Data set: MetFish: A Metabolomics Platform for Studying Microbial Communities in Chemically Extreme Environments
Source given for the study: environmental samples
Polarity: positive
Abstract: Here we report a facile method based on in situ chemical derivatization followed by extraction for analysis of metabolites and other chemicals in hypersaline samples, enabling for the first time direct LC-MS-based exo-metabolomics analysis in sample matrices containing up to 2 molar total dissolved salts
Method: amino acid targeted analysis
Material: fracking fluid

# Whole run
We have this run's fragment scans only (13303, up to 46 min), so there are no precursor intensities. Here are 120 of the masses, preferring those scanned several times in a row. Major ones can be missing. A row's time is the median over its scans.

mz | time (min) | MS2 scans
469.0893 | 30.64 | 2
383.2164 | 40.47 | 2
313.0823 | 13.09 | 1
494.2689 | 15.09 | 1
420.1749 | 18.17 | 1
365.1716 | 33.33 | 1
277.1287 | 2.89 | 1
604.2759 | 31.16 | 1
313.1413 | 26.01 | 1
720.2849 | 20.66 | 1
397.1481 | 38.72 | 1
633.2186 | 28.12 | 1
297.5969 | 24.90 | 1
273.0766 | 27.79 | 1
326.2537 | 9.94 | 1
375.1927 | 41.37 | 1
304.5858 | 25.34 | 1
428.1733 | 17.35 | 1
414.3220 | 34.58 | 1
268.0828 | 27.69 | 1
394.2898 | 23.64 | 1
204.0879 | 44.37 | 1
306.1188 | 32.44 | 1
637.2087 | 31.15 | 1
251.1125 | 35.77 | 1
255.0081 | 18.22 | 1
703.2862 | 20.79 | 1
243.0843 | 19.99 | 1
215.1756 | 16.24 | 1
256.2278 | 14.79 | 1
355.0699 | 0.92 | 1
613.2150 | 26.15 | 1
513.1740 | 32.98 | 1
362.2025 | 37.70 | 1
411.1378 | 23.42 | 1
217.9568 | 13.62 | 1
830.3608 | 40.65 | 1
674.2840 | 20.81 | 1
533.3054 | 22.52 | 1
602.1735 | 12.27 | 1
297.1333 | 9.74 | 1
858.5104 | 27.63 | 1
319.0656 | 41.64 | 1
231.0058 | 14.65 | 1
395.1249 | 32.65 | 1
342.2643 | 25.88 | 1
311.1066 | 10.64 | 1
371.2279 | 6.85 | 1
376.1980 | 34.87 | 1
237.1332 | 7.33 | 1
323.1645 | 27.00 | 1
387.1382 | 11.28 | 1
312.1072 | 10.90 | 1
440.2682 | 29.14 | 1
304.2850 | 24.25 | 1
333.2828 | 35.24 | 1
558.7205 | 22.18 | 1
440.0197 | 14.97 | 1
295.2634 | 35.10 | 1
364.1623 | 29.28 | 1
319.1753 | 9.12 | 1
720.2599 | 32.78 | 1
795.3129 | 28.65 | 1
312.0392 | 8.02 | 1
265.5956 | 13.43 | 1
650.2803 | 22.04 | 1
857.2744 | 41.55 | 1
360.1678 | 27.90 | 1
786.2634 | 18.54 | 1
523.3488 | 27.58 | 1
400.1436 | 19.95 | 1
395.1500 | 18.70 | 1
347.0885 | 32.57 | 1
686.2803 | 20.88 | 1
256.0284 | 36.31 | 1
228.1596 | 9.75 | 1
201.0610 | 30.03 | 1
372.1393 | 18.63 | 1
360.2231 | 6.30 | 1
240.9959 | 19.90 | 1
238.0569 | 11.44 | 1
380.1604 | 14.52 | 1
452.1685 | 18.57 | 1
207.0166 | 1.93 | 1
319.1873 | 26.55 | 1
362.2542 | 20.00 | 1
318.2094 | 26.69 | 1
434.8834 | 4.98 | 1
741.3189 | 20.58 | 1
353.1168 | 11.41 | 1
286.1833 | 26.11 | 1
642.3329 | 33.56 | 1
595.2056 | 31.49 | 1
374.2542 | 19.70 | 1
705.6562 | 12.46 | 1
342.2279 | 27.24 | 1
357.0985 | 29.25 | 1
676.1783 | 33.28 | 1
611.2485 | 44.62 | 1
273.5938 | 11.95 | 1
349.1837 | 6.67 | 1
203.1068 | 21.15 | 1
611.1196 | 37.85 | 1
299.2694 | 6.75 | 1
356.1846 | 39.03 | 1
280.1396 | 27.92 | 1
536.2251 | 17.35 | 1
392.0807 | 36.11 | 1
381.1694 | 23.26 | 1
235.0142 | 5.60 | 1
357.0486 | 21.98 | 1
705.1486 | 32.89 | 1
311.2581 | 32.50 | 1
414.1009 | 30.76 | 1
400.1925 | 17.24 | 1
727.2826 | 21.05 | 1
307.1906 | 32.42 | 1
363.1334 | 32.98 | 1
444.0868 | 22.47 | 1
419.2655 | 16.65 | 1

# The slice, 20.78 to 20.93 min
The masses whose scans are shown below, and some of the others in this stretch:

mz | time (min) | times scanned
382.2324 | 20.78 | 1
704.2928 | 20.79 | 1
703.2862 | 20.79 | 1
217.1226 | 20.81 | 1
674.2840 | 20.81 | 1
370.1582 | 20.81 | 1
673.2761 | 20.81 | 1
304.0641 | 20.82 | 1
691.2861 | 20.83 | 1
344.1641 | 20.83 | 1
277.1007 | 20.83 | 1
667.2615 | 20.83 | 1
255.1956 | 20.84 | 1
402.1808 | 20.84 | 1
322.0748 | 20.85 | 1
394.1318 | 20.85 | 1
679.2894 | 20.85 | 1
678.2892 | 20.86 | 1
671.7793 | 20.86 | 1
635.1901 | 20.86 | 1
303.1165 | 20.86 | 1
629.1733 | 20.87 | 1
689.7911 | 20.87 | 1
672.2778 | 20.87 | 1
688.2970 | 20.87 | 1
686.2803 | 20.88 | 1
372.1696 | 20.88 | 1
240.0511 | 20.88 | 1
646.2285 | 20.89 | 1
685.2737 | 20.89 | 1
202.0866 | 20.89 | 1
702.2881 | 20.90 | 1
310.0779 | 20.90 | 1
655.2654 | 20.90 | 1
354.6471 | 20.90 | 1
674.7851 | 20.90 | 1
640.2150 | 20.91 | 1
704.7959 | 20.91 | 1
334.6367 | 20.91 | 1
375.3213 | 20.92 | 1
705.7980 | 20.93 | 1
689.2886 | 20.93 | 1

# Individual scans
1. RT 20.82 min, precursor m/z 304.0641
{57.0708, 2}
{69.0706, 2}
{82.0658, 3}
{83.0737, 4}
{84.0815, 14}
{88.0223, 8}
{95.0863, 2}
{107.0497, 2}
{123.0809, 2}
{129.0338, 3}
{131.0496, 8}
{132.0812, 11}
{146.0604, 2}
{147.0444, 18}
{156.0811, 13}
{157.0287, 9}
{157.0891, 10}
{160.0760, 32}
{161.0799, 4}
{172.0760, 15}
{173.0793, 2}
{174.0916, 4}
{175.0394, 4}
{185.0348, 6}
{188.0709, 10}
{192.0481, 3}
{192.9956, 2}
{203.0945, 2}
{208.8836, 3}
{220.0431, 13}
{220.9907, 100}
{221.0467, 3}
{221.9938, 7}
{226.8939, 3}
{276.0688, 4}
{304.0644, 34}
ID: Ion formula probably C15H14NO4S+. Another ion of the same compound would help confirm this.
Peak formulas, by exact mass:
  m/z 88.0223 C3H6NS+
  m/z 131.0496 C9H7O+ (loss of C6H7NO3S)
  m/z 132.0812 C9H10N+ (loss of C6H4O4S)
  m/z 147.0444 C9H7O2+ (loss of C6H7NO2S)
  m/z 156.0811 C11H10N+ (loss of C4H4O4S)
  m/z 160.0760 C10H10NO+ (loss of C5H4O3S)
  m/z 172.0760 C11H10NO+ (loss of C4H4O3S)
  m/z 175.0394 C10H7O3+ (loss of C5H7NOS)
  m/z 188.0709 C11H10NO2+ (loss of C4H4O2S)
  m/z 220.0431 C11H10NO2S+ (loss of C4H4O2)
  m/z 304.0644 C15H14NO4S+ (precursor)

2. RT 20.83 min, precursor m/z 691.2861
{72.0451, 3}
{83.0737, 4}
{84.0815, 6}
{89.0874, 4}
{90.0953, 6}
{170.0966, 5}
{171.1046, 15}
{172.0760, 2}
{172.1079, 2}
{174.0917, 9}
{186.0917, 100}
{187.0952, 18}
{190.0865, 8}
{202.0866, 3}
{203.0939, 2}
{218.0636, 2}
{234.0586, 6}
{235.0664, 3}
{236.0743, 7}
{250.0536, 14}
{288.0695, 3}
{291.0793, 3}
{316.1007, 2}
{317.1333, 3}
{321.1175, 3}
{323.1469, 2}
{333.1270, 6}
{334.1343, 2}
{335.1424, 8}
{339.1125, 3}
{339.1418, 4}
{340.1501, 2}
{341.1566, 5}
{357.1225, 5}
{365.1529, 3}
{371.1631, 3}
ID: Fragments with one fitting formula: 84.0815 C5H10N+.

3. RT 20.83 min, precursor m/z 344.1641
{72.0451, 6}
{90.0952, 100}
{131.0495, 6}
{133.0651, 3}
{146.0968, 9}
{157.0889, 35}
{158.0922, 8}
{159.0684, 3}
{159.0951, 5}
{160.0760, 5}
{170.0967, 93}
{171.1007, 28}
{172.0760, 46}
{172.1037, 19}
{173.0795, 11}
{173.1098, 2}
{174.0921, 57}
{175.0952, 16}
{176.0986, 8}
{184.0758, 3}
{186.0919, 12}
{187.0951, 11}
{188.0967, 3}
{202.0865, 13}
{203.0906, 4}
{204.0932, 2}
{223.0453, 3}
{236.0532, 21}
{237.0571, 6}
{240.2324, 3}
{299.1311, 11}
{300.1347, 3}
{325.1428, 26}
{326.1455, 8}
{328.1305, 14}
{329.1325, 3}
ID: Fragments with one fitting formula: 146.0968 C10H12N+, 72.0451 C3H6NO+.

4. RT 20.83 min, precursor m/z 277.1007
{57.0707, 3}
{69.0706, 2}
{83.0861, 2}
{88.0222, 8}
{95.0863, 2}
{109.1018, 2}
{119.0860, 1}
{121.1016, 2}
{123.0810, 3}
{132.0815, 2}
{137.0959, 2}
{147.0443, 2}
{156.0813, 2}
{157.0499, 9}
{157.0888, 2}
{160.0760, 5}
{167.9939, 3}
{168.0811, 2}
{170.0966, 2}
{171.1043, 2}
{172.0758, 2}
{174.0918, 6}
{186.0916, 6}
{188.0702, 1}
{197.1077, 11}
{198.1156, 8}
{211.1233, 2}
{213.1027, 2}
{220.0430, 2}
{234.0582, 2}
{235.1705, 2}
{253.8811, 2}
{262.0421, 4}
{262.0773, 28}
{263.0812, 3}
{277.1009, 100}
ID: Ion formula probably C14H17N2O2S+.
Ranked candidates for C14H16N2O2S [M+H]+:
  0.10 5-(aziridin-1-ylsulfonyl)-N,N-dimethylnaphthalen-1-amine, CN(C)c1cccc2c(S(=O)(=O)N3CC3)cccc12
  0.07 N,4-dimethyl-3-methylsulfonyl-6-phenylpyridin-2-amine, CNc1nc(-c2ccccc2)cc(C)c1S(C)(=O)=O
  0.83 none of these
Peak formulas, by exact mass:
  m/z 57.0707 C4H9+
  m/z 69.0706 C5H9+
  m/z 83.0861 C6H11+ (loss of C8H6N2O2S)
  m/z 88.0222 C3H6NS+ (loss of C11H11NO2)
  m/z 95.0863 C7H11+ (loss of C7H6N2O2S)
  m/z 109.1018 C8H13+ (loss of C6H4N2O2S)
  m/z 119.0860 C9H11+ (loss of C5H6N2O2S)
  m/z 121.1016 C9H13+ (loss of C5H4N2O2S)
  m/z 123.0810 C8H11O+ (loss of C6H6N2OS)
  m/z 132.0815 C9H10N+ (loss of C5H7NO2S)
  m/z 137.0959 C9H13O+ (loss of C5H4N2OS)
  m/z 147.0443 C9H7O2+ (loss of C5H10N2S)
  m/z 156.0813 C11H10N+ (loss of C3H7NO2S)
  m/z 160.0760 C10H10NO+ (loss of C4H7NOS)
  m/z 168.0811 C12H10N+ (loss of C2H7NO2S)
  m/z 172.0758 C11H10NO+ (loss of C3H7NOS)
  m/z 186.0916 C12H12NO+ (loss of C2H5NOS)
  m/z 197.1077 C13H13N2+ (loss of CH4O2S)
  m/z 198.1156 C13H14N2+•
  m/z 211.1233 C14H15N2+ (loss of H2O2S)
  m/z 213.1027 C13H13N2O+ (loss of CH4OS)
  m/z 220.0430 C11H10NO2S+ (loss of C3H7N)
  m/z 262.0773 C13H14N2O2S+•
  m/z 277.1009 C14H17N2O2S+ (precursor)

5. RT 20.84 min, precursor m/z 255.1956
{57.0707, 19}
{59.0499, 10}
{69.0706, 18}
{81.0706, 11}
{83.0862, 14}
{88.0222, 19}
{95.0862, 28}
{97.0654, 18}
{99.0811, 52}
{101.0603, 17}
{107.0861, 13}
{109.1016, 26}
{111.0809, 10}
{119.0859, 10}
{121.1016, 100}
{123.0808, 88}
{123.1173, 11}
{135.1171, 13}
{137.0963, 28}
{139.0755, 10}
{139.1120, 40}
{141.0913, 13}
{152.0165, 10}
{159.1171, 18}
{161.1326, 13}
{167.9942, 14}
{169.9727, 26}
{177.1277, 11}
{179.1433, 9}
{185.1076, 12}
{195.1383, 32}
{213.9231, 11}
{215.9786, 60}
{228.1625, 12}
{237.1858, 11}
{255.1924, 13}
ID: Ion C15H27O3+, likely [M+H]+ of C15H26O3; structure open.
Peak formulas, by exact mass:
  m/z 57.0707 C4H9+ (loss of C11H18O3)
  m/z 59.0499 C3H7O+ (loss of C12H20O2)
  m/z 69.0706 C5H9+ (loss of C10H18O3)
  m/z 81.0706 C6H9+ (loss of C9H18O3)
  m/z 83.0862 C6H11+ (loss of C9H16O3)
  m/z 95.0862 C7H11+ (loss of C8H16O3)
  m/z 97.0654 C6H9O+ (loss of C9H18O2)
  m/z 99.0811 C6H11O+ (loss of C9H16O2)
  m/z 101.0603 C5H9O2+ (loss of C10H18O)
  m/z 107.0861 C8H11+ (loss of C7H16O3)
  m/z 109.1016 C8H13+ (loss of C7H14O3)
  m/z 111.0809 C7H11O+ (loss of C8H16O2)
  m/z 119.0859 C9H11+
  m/z 121.1016 C9H13+ (loss of C6H14O3)
  m/z 123.0808 C8H11O+ (loss of C7H16O2)
  m/z 123.1173 C9H15+ (loss of C6H12O3)
  m/z 135.1171 C10H15+ (loss of C5H12O3)
  m/z 137.0963 C9H13O+ (loss of C6H14O2)
  m/z 139.0755 C8H11O2+ (loss of C7H16O)
  m/z 139.1120 C9H15O+ (loss of C6H12O2)
  m/z 141.0913 C8H13O2+ (loss of C7H14O)
  m/z 159.1171 C12H15+
  m/z 161.1326 C12H17+
  m/z 177.1277 C12H17O+
  m/z 179.1433 C12H19O+ (loss of C3H8O2)
  m/z 195.1383 C12H19O2+ (loss of C3H8O)
  m/z 237.1858 C15H25O2+ (loss of H2O)

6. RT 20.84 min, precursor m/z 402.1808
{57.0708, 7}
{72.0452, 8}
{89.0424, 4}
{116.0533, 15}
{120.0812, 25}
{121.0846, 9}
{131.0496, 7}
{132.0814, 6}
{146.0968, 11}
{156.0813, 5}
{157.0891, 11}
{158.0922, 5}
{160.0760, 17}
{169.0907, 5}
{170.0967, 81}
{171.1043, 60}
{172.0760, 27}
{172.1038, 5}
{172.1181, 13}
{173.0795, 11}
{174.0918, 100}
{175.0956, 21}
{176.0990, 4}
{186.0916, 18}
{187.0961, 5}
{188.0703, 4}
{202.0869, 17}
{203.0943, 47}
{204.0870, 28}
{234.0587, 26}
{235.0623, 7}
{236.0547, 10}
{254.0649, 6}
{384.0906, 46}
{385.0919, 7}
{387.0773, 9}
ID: Fragments with one fitting formula: 146.0968 C10H12N+, 132.0814 C9H10N+, 120.0812 C8H10N+, 72.0452 C3H6NO+, 57.0708 C4H9+.

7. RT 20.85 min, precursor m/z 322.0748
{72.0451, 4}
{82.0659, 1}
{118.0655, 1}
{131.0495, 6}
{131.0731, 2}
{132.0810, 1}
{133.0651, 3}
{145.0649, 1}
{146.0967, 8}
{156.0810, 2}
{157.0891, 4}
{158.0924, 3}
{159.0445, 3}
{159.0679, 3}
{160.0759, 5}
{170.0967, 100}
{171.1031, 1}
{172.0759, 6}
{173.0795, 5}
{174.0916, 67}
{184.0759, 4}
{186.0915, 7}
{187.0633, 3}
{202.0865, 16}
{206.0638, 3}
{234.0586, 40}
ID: Ion C15H16NO5S+, likely [M+H]+ of C15H15NO5S; structure open.
Peak formulas, by exact mass:
  m/z 72.0451 C3H6NO+
  m/z 131.0495 C9H7O+ (loss of C6H9NO4S)
  m/z 146.0967 C10H12N+ (loss of C5H4O5S)
  m/z 160.0759 C10H10NO+ (loss of C5H6O4S)
  m/z 172.0759 C11H10NO+ (loss of C4H6O4S)
  m/z 186.0915 C12H12NO+ (loss of C3H4O4S)
  m/z 202.0865 C12H12NO2+ (loss of C3H4O3S)
  m/z 234.0586 C12H12NO2S+ (loss of C3H4O3)

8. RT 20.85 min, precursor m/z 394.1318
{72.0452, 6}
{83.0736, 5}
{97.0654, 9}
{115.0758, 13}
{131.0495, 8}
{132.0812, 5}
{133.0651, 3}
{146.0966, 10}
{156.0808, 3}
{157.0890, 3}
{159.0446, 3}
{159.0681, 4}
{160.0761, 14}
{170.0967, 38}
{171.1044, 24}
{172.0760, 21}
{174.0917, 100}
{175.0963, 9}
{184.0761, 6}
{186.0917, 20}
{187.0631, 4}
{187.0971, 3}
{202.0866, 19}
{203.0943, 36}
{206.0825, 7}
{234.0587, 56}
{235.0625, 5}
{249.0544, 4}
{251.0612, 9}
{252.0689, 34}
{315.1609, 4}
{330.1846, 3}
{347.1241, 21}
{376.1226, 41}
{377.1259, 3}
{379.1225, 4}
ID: Precursor loses H2O to 376.1226. Fragments with one fitting formula: 146.0966 C10H12N+, 132.0812 C9H10N+, 115.0758 C6H11O2+, 97.0654 C6H9O+, 72.0452 C3H6NO+.

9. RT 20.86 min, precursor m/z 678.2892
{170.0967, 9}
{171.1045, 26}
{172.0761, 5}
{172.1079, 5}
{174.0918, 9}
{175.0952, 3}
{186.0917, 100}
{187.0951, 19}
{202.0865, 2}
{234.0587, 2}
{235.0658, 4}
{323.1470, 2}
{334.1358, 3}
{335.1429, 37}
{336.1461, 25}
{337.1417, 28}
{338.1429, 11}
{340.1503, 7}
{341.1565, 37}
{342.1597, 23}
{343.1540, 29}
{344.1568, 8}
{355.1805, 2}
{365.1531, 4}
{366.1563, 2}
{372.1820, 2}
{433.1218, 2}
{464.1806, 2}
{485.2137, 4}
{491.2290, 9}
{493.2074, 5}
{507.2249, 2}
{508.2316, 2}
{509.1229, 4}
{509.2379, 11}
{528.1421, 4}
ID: Tentative formulas, best first: C35H45NNaO11+ 0.21.

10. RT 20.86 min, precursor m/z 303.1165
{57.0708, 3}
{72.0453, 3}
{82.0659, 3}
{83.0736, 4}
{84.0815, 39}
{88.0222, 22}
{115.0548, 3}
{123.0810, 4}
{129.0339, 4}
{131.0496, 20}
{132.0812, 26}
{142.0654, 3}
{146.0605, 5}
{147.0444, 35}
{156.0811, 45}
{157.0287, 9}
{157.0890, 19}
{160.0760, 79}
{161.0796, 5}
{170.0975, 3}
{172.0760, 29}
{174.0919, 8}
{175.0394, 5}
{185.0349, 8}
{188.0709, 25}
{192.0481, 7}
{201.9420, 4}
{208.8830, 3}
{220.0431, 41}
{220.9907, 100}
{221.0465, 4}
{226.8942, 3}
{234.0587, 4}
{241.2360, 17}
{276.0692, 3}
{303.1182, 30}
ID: Fragments with one fitting formula: 156.0811 C11H10N+, 132.0812 C9H10N+, 84.0815 C5H10N+.

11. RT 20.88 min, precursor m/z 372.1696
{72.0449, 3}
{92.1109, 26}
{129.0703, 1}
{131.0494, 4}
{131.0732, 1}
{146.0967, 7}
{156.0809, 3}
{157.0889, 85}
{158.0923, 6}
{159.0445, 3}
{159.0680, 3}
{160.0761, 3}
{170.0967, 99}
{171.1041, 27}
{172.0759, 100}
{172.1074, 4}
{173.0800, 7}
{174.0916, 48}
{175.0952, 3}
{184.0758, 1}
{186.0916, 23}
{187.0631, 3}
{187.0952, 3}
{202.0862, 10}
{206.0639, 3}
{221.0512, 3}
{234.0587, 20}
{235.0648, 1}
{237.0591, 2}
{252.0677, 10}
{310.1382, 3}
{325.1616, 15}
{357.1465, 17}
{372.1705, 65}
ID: Probably not a sample metabolite as such: calcium adduct ion, CaC13H33N2O5Cl+.

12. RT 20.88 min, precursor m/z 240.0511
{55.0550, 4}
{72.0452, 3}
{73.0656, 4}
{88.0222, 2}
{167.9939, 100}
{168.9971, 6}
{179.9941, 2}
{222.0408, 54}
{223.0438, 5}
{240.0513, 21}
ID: Ion C11H14NOS2+, likely [M+H]+ of C11H13NOS2; structure open.
Ranked candidates for C11H13NOS2 [M+H]+:
  0.23 3-(1,3-benzothiazol-2-ylsulfanyl)butan-2-ol, CC(O)C(C)Sc1nc2ccccc2s1
  0.16 1-(1,3-benzothiazol-2-ylsulfanyl)butan-2-ol, CCC(O)CSc1nc2ccccc2s1
  0.05 4-(1,3-benzothiazol-2-ylsulfanyl)butan-2-ol, CC(O)CCSc1nc2ccccc2s1
  0.56 none of these
Peak formulas, by exact mass:
  m/z 167.9939 C7H6NS2+ (loss of C4H8O)
  m/z 222.0408 C11H12NS2+ (loss of H2O)
  m/z 240.0513 C11H14NOS2+ (precursor)

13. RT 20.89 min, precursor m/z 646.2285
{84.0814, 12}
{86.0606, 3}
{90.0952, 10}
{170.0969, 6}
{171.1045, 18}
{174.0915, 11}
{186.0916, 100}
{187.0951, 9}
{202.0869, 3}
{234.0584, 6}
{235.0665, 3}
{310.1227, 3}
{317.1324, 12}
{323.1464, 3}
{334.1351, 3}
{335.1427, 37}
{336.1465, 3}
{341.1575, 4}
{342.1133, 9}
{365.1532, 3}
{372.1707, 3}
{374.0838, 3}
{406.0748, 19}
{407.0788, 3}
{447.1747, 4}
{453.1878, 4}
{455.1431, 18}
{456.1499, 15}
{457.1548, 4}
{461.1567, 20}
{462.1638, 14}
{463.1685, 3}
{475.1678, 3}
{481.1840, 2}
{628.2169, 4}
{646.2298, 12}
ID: Fragments with one fitting formula: 84.0814 C5H10N+.

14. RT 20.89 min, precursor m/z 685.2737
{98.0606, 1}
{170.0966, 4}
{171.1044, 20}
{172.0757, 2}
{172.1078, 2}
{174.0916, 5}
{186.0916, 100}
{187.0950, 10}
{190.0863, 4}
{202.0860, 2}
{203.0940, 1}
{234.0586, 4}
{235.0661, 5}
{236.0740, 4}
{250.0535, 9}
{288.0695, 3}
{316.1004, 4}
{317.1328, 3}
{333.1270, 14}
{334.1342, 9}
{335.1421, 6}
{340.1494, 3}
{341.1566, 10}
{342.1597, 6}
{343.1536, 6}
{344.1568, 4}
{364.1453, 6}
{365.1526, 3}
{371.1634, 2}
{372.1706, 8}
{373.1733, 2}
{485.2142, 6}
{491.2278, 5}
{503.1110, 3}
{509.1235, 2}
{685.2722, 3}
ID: Formula only (level 4): C36H39F3N2O8, [M+H]+.
Peak formulas, by exact mass:
  m/z 186.0916 C12H12NO+
  m/z 236.0740 C9H12F2NO4+
  m/z 685.2722 C36H40F3N2O8+ (precursor)

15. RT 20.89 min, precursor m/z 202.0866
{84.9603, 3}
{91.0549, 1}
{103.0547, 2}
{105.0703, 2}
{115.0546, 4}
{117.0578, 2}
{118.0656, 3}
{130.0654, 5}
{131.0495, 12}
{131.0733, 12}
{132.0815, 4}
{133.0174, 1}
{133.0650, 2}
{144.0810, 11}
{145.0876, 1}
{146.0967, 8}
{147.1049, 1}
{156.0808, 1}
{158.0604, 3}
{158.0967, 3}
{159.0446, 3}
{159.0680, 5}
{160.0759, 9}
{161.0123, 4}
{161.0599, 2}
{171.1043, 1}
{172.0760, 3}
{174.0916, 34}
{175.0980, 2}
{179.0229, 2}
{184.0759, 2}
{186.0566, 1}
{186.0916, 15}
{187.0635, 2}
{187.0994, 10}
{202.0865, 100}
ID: Composition C12H12NO2+; not identified further.
Peak formulas, by exact mass:
  m/z 91.0549 C7H7+ (loss of C5H5NO2)
  m/z 103.0547 C8H7+ (loss of C4H5NO2)
  m/z 105.0703 C8H9+ (loss of C4H3NO2)
  m/z 115.0546 C9H7+ (loss of C3H5NO2)
  m/z 118.0656 C8H8N+ (loss of C4H4O2)
  m/z 130.0654 C9H8N+ (loss of C3H4O2)
  m/z 131.0495 C9H7O+ (loss of C3H5NO)
  m/z 131.0733 C9H9N+•
  m/z 132.0815 C9H10N+ (loss of C3H2O2)
  m/z 133.0650 C9H9O+ (loss of C3H3NO)
  m/z 144.0810 C10H10N+ (loss of C2H2O2)
  m/z 146.0967 C10H12N+ (loss of C2O2)
  m/z 158.0604 C10H8NO+ (loss of C2H4O)
  m/z 158.0967 C11H12N+ (loss of CO2)
  m/z 159.0446 C10H7O2+ (loss of C2H5N)
  m/z 159.0680 C10H9NO+•
  m/z 160.0759 C10H10NO+ (loss of C2H2O)
  m/z 161.0599 C10H9O2+ (loss of C2H3N)
  m/z 172.0760 C11H10NO+ (loss of CH2O)
  m/z 184.0759 C12H10NO+ (loss of H2O)
  m/z 202.0865 C12H12NO2+ (precursor)

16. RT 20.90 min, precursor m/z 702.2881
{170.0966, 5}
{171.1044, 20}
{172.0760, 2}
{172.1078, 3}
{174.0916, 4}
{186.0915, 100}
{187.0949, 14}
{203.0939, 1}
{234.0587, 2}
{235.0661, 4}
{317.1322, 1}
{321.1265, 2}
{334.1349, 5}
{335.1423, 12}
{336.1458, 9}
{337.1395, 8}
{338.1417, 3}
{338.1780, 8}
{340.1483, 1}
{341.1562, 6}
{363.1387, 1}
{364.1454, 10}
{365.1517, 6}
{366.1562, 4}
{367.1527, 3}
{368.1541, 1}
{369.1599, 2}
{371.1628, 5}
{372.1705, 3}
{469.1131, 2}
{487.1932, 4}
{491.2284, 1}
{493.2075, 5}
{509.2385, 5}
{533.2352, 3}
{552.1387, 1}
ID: No annotation.

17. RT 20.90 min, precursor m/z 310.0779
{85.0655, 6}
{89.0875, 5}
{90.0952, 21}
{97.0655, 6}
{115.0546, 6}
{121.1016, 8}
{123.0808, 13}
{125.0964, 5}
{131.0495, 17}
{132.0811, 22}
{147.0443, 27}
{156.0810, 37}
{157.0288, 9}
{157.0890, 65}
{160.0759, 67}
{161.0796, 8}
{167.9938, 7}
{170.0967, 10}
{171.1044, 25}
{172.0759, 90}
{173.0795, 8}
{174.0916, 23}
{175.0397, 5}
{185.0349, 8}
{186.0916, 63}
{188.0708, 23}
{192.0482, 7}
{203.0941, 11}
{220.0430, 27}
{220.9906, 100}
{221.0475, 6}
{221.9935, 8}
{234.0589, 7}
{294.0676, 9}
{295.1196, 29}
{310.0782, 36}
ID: Fragments with one fitting formula: 97.0655 C6H9O+, 85.0655 C5H9O+.

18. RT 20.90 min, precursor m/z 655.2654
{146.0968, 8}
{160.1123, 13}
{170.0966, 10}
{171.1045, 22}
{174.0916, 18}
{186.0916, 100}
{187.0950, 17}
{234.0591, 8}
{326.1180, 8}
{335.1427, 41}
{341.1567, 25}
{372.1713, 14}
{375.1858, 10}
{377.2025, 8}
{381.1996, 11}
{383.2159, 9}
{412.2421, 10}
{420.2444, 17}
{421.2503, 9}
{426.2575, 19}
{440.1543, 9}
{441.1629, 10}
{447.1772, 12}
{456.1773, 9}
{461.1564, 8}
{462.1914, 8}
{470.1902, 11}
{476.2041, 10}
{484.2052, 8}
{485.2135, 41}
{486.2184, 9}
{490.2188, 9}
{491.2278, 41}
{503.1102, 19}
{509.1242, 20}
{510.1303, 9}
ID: Formula only (level 4): C35H37F3N2O7, [M+H]+.
Peak formulas, by exact mass:
  m/z 146.0968 C10H12N+
  m/z 160.1123 C11H14N+
  m/z 186.0916 C12H12NO+
  m/z 377.2025 C27H25N2+
  m/z 456.1773 C32H23FNO+
  m/z 503.1102 C24H18F3N2O7+ (loss of C11H20)
  m/z 509.1242 C28H20F3O6+ (loss of C7H18N2O)

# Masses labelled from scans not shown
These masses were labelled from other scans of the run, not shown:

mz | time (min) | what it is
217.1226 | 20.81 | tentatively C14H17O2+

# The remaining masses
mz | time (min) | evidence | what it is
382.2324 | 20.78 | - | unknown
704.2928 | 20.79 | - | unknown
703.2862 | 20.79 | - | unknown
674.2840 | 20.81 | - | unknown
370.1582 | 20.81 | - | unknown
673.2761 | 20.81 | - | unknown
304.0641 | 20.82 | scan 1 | tentatively C15H14NO4S+
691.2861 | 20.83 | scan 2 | unknown
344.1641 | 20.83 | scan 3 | unknown
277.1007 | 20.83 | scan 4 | tentatively C14H17N2O2S+
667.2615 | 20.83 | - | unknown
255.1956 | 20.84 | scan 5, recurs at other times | probably C15H26O3 [M+H]+ (perhaps background, or a peak's tail)
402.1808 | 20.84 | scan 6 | unknown
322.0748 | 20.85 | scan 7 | probably C15H15NO5S [M+H]+
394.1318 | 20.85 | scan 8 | unknown
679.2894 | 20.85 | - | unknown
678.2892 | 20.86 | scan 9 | unknown
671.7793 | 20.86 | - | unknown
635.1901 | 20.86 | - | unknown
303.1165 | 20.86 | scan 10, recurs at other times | unknown (perhaps background, or a peak's tail)
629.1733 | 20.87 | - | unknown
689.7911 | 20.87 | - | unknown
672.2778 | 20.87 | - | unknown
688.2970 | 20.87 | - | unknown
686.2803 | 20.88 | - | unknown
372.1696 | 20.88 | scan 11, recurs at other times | probably a calcium adduct ion (perhaps background, or a peak's tail)
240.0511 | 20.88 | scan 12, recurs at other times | probably C11H13NOS2 [M+H]+ (perhaps background, or a peak's tail)
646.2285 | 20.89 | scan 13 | unknown
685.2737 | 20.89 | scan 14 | probably C36H39F3N2O8 [M+H]+
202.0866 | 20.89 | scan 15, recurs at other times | C12H12NO2+ (perhaps background, or a peak's tail)
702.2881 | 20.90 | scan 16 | unknown
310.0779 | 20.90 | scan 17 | unknown
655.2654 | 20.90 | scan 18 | probably C35H37F3N2O7 [M+H]+
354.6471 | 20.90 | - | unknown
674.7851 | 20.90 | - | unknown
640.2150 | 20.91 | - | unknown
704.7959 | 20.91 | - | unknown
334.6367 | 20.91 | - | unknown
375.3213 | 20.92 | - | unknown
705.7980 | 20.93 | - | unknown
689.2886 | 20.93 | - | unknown